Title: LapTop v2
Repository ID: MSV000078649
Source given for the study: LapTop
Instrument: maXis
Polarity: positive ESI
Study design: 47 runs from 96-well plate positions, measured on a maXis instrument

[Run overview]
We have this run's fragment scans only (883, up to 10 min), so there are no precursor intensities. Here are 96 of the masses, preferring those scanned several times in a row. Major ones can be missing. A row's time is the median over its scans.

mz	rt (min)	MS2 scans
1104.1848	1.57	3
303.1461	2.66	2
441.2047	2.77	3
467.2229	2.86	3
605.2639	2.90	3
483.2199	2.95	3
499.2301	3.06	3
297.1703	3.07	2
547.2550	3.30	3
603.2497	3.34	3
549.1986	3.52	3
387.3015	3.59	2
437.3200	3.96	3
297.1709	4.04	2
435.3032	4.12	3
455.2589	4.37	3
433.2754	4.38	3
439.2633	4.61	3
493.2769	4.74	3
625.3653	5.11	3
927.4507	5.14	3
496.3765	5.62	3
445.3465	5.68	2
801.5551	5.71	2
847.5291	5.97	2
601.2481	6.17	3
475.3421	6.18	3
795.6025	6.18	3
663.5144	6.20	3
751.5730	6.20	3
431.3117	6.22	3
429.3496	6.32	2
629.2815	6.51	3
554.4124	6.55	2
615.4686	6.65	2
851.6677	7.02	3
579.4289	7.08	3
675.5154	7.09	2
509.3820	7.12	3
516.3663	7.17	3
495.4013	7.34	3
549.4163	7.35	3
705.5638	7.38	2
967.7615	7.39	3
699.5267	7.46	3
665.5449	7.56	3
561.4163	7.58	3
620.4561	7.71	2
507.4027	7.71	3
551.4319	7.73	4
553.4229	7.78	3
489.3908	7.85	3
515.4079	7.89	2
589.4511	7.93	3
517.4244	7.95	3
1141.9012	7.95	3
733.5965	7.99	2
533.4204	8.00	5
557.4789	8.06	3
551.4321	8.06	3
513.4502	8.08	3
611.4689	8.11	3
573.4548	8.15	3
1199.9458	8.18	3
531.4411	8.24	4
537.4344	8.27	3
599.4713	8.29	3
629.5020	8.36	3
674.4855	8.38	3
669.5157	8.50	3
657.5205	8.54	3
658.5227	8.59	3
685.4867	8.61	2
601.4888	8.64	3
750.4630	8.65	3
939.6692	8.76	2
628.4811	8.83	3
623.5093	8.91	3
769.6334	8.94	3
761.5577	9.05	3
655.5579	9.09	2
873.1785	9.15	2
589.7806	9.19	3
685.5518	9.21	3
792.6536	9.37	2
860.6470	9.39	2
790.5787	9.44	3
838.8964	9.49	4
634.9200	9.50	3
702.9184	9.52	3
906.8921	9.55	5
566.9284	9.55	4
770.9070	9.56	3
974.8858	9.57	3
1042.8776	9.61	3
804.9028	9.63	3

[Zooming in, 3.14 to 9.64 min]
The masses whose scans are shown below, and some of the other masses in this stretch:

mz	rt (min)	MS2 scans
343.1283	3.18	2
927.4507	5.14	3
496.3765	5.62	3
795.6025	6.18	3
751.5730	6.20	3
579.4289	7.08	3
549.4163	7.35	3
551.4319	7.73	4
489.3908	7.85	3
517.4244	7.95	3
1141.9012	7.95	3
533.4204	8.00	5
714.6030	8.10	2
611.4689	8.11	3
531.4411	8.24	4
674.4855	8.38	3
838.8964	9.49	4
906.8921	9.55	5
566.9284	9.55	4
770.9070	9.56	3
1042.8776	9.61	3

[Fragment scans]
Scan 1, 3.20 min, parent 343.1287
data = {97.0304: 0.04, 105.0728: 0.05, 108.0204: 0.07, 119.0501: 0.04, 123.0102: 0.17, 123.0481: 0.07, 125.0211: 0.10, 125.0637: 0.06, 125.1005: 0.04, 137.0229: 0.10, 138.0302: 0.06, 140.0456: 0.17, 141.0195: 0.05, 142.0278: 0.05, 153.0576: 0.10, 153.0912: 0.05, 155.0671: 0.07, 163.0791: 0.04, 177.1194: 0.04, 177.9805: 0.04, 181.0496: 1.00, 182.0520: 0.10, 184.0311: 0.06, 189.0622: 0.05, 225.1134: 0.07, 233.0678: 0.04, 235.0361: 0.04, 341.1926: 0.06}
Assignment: Best ion formula, uncertain: C18H19N2O5+. Confidence 0.86.
Annotated peaks: 181.0496 = C9H9O4+ | 155.0671 = C3H11N2O5+ | 153.0912 = C9H13O2+ | 137.0229 = C7H5O3+ | 119.0501 = C8H7O+

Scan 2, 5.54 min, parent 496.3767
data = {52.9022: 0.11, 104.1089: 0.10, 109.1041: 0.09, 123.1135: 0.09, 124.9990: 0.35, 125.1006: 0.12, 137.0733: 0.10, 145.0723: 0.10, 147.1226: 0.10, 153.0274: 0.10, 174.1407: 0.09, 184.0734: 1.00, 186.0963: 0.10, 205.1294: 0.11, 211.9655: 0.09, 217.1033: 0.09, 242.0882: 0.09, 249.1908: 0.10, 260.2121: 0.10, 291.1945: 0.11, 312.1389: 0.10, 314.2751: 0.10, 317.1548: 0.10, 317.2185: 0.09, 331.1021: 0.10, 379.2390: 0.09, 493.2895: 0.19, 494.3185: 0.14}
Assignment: Best ion formula, uncertain: C25H55NO6P+. Confidence 0.83. Likely class: Glycerophospholipids.
Annotated peaks: 184.0734 = C5H15NO4P+ | 124.9990 = C2H6O4P+

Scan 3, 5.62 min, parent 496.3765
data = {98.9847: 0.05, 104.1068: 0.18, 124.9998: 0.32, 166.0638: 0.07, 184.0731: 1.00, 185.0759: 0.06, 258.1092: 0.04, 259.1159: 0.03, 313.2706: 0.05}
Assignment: Best ion formula, uncertain: C25H55NO6P+. Confidence 0.81. Likely class: Glycerophospholipids.
Annotated peaks: 184.0731 = C5H15NO4P+ | 124.9998 = C2H6O4P+ | 104.1068 = C5H14NO+ | 98.9847 = H4O4P+

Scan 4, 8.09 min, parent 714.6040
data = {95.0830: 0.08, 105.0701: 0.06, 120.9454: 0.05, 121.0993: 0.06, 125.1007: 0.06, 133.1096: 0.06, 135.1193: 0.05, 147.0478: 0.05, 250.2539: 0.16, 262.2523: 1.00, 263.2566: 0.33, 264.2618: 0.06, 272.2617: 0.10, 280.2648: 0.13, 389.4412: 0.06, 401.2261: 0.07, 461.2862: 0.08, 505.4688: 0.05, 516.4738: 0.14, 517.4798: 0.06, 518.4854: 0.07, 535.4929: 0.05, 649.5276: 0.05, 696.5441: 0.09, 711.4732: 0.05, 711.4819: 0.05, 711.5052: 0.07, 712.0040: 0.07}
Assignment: Best ion formula, uncertain: C45H80NO5+. Confidence 0.59.
Annotated peaks: 262.2523 = C18H32N+ | 250.2539 = C17H32N+ | 105.0701 = C8H9+

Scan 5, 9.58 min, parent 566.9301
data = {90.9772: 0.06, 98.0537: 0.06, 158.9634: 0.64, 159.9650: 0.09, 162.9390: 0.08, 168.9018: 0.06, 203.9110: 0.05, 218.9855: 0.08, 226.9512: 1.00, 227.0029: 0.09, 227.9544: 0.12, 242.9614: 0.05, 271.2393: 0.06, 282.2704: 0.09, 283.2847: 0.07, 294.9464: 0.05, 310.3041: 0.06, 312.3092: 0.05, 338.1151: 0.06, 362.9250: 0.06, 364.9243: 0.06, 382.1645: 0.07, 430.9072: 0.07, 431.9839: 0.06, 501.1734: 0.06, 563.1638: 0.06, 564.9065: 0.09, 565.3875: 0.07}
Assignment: Reads as inorganic or metal-containing ion. Confidence 0.65.

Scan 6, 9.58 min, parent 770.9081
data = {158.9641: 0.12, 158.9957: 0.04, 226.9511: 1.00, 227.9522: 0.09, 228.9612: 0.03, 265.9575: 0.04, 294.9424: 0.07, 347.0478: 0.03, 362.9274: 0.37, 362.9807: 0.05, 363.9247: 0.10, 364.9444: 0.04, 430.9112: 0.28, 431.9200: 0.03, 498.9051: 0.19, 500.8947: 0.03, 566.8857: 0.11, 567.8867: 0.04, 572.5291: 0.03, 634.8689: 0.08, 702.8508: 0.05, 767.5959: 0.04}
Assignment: Reads as salt cluster ion (C12H22O20P2Na8K+). Confidence 0.59.

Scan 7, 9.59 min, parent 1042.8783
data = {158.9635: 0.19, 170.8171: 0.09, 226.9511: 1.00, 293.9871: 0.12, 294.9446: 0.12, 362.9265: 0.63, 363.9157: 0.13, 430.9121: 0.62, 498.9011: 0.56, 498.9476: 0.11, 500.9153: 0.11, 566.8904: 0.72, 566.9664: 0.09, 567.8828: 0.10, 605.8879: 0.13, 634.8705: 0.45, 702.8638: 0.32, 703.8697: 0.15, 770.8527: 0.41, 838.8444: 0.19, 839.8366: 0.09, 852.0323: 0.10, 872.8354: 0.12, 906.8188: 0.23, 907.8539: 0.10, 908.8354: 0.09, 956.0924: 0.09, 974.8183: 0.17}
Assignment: Reads as salt cluster ion (C18H32O28P2Na9K2+). Confidence 0.57.

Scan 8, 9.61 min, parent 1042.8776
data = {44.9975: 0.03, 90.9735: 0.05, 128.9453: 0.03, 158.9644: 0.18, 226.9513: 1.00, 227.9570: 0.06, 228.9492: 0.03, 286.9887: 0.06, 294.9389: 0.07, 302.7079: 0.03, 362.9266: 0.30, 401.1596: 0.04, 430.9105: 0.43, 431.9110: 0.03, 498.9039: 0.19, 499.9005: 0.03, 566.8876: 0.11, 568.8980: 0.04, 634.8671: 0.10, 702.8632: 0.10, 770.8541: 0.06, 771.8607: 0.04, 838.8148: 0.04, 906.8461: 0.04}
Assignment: Reads as salt cluster ion (C18H30O28S2Na9K2+). Confidence 0.53.

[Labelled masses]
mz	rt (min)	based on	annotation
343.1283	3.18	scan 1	tentatively C18H19N2O5+
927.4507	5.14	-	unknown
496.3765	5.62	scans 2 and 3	tentatively C25H55NO6P+
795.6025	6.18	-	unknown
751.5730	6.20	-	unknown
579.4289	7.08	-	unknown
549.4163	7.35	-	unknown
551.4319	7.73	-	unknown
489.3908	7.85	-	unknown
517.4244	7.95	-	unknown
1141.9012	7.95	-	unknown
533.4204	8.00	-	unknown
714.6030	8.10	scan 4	tentatively C45H80NO5+
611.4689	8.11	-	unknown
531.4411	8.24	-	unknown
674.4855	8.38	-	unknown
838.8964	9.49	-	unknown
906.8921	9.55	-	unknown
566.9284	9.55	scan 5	probably an inorganic or metal-containing ion
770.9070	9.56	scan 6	probably a salt cluster ion
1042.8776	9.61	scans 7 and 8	probably a salt cluster ion